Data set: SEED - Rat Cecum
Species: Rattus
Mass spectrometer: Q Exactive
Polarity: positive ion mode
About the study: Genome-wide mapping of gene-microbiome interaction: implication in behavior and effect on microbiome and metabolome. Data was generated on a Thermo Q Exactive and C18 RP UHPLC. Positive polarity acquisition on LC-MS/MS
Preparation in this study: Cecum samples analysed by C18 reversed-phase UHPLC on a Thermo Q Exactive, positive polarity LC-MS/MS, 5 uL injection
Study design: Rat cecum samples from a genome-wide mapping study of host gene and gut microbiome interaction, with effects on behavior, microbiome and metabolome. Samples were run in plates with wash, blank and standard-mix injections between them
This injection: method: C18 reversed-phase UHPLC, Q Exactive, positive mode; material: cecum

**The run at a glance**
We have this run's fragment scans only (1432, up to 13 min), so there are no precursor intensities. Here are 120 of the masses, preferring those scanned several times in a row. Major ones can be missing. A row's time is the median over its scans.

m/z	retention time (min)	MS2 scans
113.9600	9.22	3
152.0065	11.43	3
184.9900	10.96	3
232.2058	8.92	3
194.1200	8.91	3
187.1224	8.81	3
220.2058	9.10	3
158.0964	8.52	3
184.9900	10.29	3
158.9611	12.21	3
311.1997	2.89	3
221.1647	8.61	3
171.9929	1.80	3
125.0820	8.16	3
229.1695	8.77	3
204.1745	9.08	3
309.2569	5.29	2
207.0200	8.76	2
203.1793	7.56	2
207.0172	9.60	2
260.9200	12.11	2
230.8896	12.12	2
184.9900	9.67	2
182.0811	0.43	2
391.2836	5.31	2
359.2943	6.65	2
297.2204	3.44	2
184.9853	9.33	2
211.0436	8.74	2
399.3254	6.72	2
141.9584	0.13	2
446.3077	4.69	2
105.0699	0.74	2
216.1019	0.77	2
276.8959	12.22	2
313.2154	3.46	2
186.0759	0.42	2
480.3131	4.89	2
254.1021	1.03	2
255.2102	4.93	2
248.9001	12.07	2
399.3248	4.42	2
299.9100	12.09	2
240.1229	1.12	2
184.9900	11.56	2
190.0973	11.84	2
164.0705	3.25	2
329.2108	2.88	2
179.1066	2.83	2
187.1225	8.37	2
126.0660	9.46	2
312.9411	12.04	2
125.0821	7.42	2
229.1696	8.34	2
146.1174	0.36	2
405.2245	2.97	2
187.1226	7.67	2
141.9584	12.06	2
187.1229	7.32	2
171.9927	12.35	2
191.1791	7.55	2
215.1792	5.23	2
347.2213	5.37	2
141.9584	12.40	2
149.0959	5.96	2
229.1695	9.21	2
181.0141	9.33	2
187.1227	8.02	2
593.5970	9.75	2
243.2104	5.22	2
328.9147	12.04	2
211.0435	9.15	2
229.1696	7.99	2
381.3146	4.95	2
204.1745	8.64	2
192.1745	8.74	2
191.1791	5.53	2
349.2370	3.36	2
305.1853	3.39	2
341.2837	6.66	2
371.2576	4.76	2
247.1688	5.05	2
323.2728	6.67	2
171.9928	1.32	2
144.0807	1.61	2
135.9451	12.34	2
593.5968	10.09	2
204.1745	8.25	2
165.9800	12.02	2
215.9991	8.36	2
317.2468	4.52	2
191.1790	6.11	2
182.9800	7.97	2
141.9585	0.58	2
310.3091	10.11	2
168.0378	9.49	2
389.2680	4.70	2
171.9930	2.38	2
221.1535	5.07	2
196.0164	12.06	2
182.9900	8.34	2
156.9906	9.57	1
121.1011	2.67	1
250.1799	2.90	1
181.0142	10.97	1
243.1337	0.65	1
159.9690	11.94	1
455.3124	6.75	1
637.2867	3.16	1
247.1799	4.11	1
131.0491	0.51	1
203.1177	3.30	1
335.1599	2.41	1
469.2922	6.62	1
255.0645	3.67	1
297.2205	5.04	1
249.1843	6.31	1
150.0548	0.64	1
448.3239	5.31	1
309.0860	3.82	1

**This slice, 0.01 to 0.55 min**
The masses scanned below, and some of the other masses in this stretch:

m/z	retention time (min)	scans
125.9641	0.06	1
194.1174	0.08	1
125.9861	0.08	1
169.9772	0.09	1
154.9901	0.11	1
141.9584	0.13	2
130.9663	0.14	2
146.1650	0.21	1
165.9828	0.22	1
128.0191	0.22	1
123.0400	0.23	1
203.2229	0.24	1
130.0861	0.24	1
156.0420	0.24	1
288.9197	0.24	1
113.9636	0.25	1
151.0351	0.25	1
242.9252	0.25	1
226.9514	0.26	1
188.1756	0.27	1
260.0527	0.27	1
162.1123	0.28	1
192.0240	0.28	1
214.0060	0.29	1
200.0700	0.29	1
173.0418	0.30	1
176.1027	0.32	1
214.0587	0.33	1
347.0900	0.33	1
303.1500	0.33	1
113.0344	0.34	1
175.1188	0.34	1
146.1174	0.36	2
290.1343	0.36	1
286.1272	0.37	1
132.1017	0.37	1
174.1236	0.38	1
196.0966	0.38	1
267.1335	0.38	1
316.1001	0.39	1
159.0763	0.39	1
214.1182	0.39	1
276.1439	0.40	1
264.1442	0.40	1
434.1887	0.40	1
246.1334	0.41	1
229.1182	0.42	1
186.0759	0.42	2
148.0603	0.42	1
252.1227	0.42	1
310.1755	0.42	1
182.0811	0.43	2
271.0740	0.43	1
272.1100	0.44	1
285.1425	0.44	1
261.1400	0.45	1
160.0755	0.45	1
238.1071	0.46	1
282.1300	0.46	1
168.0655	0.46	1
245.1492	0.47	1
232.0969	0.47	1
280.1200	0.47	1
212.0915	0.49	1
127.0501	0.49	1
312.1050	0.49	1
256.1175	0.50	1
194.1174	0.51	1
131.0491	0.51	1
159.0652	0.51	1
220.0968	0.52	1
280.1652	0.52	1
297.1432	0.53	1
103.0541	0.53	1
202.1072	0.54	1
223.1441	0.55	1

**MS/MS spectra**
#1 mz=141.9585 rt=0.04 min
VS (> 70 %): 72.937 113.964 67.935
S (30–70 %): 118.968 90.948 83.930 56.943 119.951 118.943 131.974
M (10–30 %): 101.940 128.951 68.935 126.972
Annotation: Likely inorganic or metal-containing ion.

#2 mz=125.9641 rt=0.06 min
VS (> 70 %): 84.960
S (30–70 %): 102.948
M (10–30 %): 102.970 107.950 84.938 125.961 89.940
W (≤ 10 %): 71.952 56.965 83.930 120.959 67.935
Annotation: Likely inorganic or metal-containing ion.

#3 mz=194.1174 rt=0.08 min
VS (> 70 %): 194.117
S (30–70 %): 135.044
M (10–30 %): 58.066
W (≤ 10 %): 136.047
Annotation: [M]+ of C11H16NO2; best candidate, uncertain: (4-carboxyphenyl)methyl-trimethylazanium, C[N+](C)(C)Cc1ccc(C(=O)O)cc1.
Annotated peaks: 58.066 = C3H8N+; 135.044 = C8H7O2+ (C3H9N lost); 194.117 = precursor
Ranked candidates for C11H16NO2 [M]+: 58% (4-carboxyphenyl)methyl-trimethylazanium, C[N+](C)(C)Cc1ccc(C(=O)O)cc1; 6% (3-carboxyphenyl)methyl-trimethylazanium, C[N+](C)(C)Cc1cccc(C(=O)O)c1; 36% something else

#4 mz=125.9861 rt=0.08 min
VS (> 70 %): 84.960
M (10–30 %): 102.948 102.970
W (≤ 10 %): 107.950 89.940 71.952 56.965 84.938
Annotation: Likely inorganic or metal-containing ion.

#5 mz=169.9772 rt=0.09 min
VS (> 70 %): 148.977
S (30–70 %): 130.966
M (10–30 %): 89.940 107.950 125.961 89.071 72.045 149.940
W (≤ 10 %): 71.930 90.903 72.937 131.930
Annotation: Likely inorganic or metal-containing ion.

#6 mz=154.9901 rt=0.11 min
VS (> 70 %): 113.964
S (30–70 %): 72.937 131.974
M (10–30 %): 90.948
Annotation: Likely inorganic or metal-containing ion.

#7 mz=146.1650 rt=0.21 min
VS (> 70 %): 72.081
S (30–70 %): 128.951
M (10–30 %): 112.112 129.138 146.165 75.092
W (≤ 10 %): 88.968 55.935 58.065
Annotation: [M+H]+ of C7H19N3, probably spermidine, NCCCCNCCCN.
Annotated peaks: 58.065 = C3H8N+ (C4H12N2 lost); 72.081 = C4H10N+ (C3H10N2 lost); 75.092 = C3H11N2+ (C4H9N lost); 129.138 = C7H17N2+ (NH3 lost); 146.165 = precursor
Ranked candidates for C7H19N3 [M+H]+: 90% spermidine, NCCCCNCCCN; 10% something else

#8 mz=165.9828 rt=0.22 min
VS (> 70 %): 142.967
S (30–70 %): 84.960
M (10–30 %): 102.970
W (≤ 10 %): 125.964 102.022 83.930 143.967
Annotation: Likely inorganic or metal-containing ion.

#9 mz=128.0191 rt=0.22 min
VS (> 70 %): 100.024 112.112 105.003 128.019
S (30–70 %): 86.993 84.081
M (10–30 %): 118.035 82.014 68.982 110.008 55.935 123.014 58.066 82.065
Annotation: Probably not a sample metabolite as such: magnesium adduct ion, MgC3H6NO3+.

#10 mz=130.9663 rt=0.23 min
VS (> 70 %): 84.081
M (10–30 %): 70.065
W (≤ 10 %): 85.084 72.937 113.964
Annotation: Probably not a sample metabolite as such: iron adduct ion, FeC2H5NO2+.

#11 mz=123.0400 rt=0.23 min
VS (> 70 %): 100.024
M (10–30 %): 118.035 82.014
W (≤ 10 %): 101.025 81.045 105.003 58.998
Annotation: Probably not a sample metabolite as such: magnesium adduct ion, MgC4H7N2O+.

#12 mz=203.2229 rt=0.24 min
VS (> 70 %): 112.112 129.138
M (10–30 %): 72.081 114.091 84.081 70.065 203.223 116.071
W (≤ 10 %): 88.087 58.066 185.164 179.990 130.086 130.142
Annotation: [M+H]+ of C10H26N4, probably Spermine, NCCCNCCCCNCCCN.
Annotated peaks: 58.066 = C3H8N+; 70.065 = C4H8N+; 72.081 = C4H10N+; 84.081 = C5H10N+; 88.087 = C3H10N3+; 129.138 = C7H17N2+ (C3H10N2 lost); 203.223 = precursor
Ranked candidates for C10H26N4 [M+H]+: 85% Spermine, NCCCNCCCCNCCCN; 15% something else

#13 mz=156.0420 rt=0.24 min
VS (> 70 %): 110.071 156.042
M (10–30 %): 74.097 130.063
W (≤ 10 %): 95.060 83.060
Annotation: Likely inorganic or metal-containing ion. A better scan would help confirm this.

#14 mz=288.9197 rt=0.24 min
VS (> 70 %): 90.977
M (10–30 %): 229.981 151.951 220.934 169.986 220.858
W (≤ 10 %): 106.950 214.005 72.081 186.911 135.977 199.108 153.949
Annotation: Likely inorganic or metal-containing ion.

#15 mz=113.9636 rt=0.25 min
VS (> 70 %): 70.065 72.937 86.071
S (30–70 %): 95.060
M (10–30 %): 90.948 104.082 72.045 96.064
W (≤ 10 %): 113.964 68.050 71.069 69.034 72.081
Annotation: Probably not a sample metabolite as such: iron adduct ion, FeC2H4NO+.

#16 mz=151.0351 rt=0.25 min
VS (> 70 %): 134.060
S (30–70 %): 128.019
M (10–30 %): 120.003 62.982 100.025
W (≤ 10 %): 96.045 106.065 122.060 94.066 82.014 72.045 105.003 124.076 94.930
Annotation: Probably not a sample metabolite as such: magnesium adduct ion, MgC5H7N2O2+. A better scan would help confirm this.

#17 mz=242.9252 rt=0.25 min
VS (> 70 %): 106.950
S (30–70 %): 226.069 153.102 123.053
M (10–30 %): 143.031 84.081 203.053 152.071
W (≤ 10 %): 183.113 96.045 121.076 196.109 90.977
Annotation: Probably not a sample metabolite as such: salt cluster ion, C3HO4F3Na2K+. A better scan would help confirm this.

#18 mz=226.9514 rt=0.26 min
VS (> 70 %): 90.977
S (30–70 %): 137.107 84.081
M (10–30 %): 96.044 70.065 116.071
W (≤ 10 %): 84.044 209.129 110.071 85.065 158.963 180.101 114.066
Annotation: Likely salt cluster ion. A better scan would help confirm this.

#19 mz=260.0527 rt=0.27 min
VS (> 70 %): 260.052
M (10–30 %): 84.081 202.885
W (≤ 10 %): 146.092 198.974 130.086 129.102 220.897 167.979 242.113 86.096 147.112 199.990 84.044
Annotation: Ion formula probably C11H11NNaO5+. This ion alone may not settle the call.

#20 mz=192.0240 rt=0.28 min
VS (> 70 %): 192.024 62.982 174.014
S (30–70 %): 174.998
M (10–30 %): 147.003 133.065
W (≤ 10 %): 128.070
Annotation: Neutral losses: NH3 to 174.998, H2O to 174.014, CH3NO to 147.003, C5H7NO3 to 62.982. No formula scored well. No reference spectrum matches.

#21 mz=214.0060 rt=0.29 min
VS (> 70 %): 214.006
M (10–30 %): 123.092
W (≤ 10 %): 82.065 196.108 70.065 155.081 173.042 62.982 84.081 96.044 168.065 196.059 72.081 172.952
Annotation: No formula scored well. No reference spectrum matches.

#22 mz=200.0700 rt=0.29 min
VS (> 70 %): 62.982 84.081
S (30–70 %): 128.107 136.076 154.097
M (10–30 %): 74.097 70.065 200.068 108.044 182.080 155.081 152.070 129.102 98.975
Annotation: Ion formula probably C12H10NO2+. This ion alone may not settle the call.

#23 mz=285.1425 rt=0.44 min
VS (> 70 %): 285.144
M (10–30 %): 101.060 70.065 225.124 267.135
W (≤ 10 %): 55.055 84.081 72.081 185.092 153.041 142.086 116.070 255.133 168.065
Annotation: C13H21N2O5+; most likely C13H20N2O5 as [M+H]+. No structure assigned.
Annotated peaks: 55.055 = C4H7+; 70.065 = C4H8N+; 72.081 = C4H10N+; 84.081 = C5H10N+; 101.060 = C5H9O2+; 116.070 = C5H10NO2+; 142.086 = C7H12NO2+; 168.065 = C8H10NO3+; 185.092 = C8H13N2O3+; 225.124 = C11H17N2O3+ (C2H4O2 lost); 255.133 = C12H19N2O4+ (CH2O lost); 267.135 = C13H19N2O4+ (H2O lost); 285.144 = precursor

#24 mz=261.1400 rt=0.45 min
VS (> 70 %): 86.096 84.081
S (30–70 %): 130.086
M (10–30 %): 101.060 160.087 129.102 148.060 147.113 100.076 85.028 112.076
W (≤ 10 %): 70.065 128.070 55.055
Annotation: By mass alone: 147.113 C6H15N2O2+, 70.065 C4H8N+, 55.055 C4H7+. No formula scored well. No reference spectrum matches.

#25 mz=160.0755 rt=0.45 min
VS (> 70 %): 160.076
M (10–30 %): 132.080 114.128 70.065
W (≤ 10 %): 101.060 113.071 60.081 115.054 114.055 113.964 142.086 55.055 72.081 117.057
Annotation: C10H10NO+; most likely C10H9NO as [M+H]+. No structure assigned.

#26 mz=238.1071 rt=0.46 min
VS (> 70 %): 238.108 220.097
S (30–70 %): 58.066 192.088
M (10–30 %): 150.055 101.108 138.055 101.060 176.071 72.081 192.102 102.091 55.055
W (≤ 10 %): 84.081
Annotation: C12H16NO4+; most likely C12H15NO4 as [M+H]+. No structure assigned.
Annotated peaks: 55.055 = C4H7+; 58.066 = C3H8N+; 72.081 = C4H10N+; 84.081 = C5H10N+; 101.060 = C5H9O2+; 102.091 = C5H12NO+; 138.055 = C7H8NO2+; 150.055 = C8H8NO2+ (C4H8O2 lost); 176.071 = C10H10NO2+ (C2H6O2 lost); 192.102 = C11H14NO2+ (CH2O2 lost); 220.097 = C12H14NO3+ (H2O lost); 238.108 = precursor
Ranked candidates for C12H15NO4 [M+H]+: 15% 4-(4-carboxybutylamino)benzoic acid, O=C(O)CCCCNc1ccc(C(=O)O)cc1; 85% something else

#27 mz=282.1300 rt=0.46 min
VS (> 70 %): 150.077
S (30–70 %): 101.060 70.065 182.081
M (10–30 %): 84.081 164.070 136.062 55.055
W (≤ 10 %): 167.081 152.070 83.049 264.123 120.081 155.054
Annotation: By mass alone: 150.077 C6H8N5+, 136.062 C5H6N5+, 120.081 C8H10N+, 101.060 C5H9O2+, 84.081 C5H10N+, 83.049 C5H7O+, 70.065 C4H8N+, 55.055 C4H7+. Commonly read as 84.081 (lysine or pipecolate immonium), 70.065 (proline immonium), though other structures fit. No formula scored well. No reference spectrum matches.

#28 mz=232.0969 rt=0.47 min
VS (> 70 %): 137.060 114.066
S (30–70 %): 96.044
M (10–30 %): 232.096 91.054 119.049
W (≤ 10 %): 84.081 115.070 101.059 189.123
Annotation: Ion formula probably C13H14NO3+.
Annotated peaks: 84.081 = C5H10N+; 91.054 = C7H7+; 96.044 = C5H6NO+; 101.059 = C5H9O2+; 119.049 = C8H7O+; 137.060 = C8H9O2+ (C5H5NO lost); 232.096 = precursor
Ranked candidates for C13H14NO3 [M]+: 18% Oc1ccc[n+](CCc2ccc(O)c(O)c2)c1 (in silico); 82% something else

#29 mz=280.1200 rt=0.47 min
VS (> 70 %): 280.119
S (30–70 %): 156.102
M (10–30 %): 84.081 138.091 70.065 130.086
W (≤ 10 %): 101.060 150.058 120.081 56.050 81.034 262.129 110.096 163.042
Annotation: By mass alone: 156.102 C8H14NO2+, 138.091 C8H12NO+, 130.086 C6H12NO2+, 120.081 C8H10N+, 110.096 C7H12N+, 101.060 C5H9O2+, 84.081 C5H10N+, 81.034 C5H5O+, 70.065 C4H8N+, 56.050 C3H6N+. Commonly read as 120.081 (phenylalanine immonium), 84.081 (lysine or pipecolate immonium), 70.065 (proline immonium), though other structures fit. Formula candidates: C11H22NO5S+ 0.33. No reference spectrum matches.

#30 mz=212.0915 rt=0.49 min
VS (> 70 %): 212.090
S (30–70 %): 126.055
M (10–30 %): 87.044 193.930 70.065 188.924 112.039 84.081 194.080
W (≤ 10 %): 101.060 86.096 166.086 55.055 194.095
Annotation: C10H14NO4+; most likely C10H13NO4 as [M+H]+. No structure assigned.
Annotated peaks: 55.055 = C4H7+; 70.065 = C4H8N+; 84.081 = C5H10N+; 87.044 = C4H7O2+; 101.060 = C5H9O2+; 112.039 = C5H6NO2+; 126.055 = C6H8NO2+ (C4H6O2 lost); 166.086 = C9H12NO2+ (CH2O2 lost); 194.080 = C10H12NO3+ (H2O lost); 212.090 = precursor

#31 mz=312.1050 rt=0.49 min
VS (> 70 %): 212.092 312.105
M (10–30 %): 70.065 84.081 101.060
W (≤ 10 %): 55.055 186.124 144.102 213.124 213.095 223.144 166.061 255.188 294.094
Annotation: By mass alone: 144.102 C7H14NO2+, 101.060 C5H9O2+, 84.081 C5H10N+, 70.065 C4H8N+, 55.055 C4H7+. Commonly read as 84.081 (lysine or pipecolate immonium), 70.065 (proline immonium), though other structures fit. Formula candidates: C12H19NNaO7+ 0.34. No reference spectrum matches.

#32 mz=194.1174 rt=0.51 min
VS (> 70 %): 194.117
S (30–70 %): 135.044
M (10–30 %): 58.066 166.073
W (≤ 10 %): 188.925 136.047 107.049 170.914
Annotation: [M]+ of C11H16NO2; best candidate, uncertain: (4-carboxyphenyl)methyl-trimethylazanium, C[N+](C)(C)Cc1ccc(C(=O)O)cc1.
Annotated peaks: 58.066 = C3H8N+; 107.049 = C7H7O+ (C4H9NO lost); 135.044 = C8H7O2+ (C3H9N lost); 194.117 = precursor
Ranked candidates for C11H16NO2 [M]+: 55% (4-carboxyphenyl)methyl-trimethylazanium, C[N+](C)(C)Cc1ccc(C(=O)O)cc1; 6% (3-carboxyphenyl)methyl-trimethylazanium, C[N+](C)(C)Cc1cccc(C(=O)O)c1; 39% something else

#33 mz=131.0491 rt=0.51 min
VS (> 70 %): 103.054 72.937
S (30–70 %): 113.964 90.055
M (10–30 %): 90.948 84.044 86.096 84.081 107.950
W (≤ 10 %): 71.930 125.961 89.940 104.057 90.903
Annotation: Neutral losses: CO to 103.054. By mass alone: 103.054 C8H7+, 84.081 C5H10N+. No formula scored well. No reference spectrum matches.

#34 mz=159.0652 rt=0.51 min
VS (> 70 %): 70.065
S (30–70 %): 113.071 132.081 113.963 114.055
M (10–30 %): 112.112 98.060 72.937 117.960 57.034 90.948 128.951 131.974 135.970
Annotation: By mass alone: 114.055 C5H8NO2+, 113.071 C5H9N2O+, 98.060 C5H8NO+, 57.034 C3H5O+. No formula scored well. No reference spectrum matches.

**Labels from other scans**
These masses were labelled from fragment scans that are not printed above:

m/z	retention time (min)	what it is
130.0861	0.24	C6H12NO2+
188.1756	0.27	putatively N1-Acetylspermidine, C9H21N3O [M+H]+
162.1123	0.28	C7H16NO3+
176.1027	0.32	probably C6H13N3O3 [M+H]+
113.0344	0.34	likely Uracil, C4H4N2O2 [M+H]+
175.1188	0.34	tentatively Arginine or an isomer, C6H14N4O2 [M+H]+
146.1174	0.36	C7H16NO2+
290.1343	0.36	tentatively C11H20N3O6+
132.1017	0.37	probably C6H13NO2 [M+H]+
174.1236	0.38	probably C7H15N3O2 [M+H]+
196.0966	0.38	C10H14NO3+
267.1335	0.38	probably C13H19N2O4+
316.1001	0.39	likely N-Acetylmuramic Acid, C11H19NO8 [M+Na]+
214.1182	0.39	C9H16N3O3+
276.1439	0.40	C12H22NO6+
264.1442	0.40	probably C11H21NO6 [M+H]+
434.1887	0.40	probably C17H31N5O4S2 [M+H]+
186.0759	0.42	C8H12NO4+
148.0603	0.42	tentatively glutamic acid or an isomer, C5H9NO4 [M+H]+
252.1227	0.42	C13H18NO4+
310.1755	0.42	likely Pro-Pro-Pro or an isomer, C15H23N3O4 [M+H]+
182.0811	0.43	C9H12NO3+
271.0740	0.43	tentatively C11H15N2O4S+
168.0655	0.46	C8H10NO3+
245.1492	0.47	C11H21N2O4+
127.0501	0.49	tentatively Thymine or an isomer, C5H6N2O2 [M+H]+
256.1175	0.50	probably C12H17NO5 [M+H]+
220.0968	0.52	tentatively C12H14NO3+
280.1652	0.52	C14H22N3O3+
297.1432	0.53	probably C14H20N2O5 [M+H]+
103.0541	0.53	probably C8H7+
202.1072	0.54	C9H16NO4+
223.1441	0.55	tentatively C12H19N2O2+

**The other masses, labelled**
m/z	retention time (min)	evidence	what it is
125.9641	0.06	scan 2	probably an inorganic or metal-containing ion
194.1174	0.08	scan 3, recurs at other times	tentatively (4-carboxyphenyl)methyl-trimethylazanium, C11H16NO2 [M]+, usually a lab contaminant (perhaps background, or a peak's tail)
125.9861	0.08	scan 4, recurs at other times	probably an inorganic or metal-containing ion (perhaps background, or a peak's tail)
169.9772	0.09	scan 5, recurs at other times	probably an inorganic or metal-containing ion (perhaps background, or a peak's tail)
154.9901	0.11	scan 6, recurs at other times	probably an inorganic or metal-containing ion (perhaps background, or a peak's tail)
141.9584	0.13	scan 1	probably an inorganic or metal-containing ion
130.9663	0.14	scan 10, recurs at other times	probably an iron adduct ion (perhaps background, or a peak's tail)
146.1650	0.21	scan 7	likely spermidine, C7H19N3 [M+H]+
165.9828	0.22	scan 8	probably an inorganic or metal-containing ion
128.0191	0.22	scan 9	probably a magnesium adduct ion
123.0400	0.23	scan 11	probably a magnesium adduct ion
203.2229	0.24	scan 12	likely Spermine, C10H26N4 [M+H]+
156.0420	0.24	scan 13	probably an inorganic or metal-containing ion
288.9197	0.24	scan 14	probably an inorganic or metal-containing ion
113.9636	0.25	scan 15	probably an iron adduct ion
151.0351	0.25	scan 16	probably a magnesium adduct ion
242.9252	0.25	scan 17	probably a salt cluster ion
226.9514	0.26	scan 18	probably a salt cluster ion
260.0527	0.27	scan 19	tentatively C11H11NNaO5+
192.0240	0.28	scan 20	unknown
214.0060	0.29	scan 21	unknown
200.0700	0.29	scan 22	tentatively C12H10NO2+
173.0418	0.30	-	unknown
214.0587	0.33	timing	probably [M+K]+ of the molecule that gives 176.1027 (C6H13N3O3)
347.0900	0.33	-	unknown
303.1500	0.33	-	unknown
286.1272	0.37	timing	probably [M+Na]+ of the molecule that gives 264.1442 (C11H21NO6)
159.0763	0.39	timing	probably [M+H-NH3]+ of the molecule that gives 176.1027 (C6H13N3O3)
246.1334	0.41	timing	probably [M+H-H2O]+ of the molecule that gives 264.1442 (C11H21NO6)
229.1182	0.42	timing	probably [M+NH4]+ of the molecule that gives 212.0915 (C10H13NO4)
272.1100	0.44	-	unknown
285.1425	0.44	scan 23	probably C13H20N2O5 [M+H]+
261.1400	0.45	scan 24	unknown
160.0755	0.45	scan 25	probably C10H9NO [M+H]+
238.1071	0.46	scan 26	probably C12H15NO4 [M+H]+
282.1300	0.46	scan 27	unknown
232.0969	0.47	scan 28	tentatively C13H14NO3+
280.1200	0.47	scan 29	unknown
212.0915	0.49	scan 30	probably C10H13NO4 [M+H]+
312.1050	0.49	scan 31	unknown
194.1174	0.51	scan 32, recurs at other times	tentatively (4-carboxyphenyl)methyl-trimethylazanium, C11H16NO2 [M]+, usually a lab contaminant (perhaps background, or a peak's tail)
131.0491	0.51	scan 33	unknown
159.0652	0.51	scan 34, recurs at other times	unknown (perhaps background, or a peak's tail)

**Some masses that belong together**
- At 0.32 min, 3 masses probably come from one molecule, C6H13N3O3: 176.1027 [M+H]+, 214.0587 [M+K]+ and 159.0763 [M+H-NH3]+.
- At 0.40 min, 3 masses probably come from one molecule, C11H21NO6: 264.1442 [M+H]+, 286.1272 [M+Na]+ and 246.1334 [M+H-H2O]+.
- At 0.49 min, 2 masses probably come from one molecule, C10H13NO4: 212.0915 [M+H]+ and 229.1182 [M+NH4]+.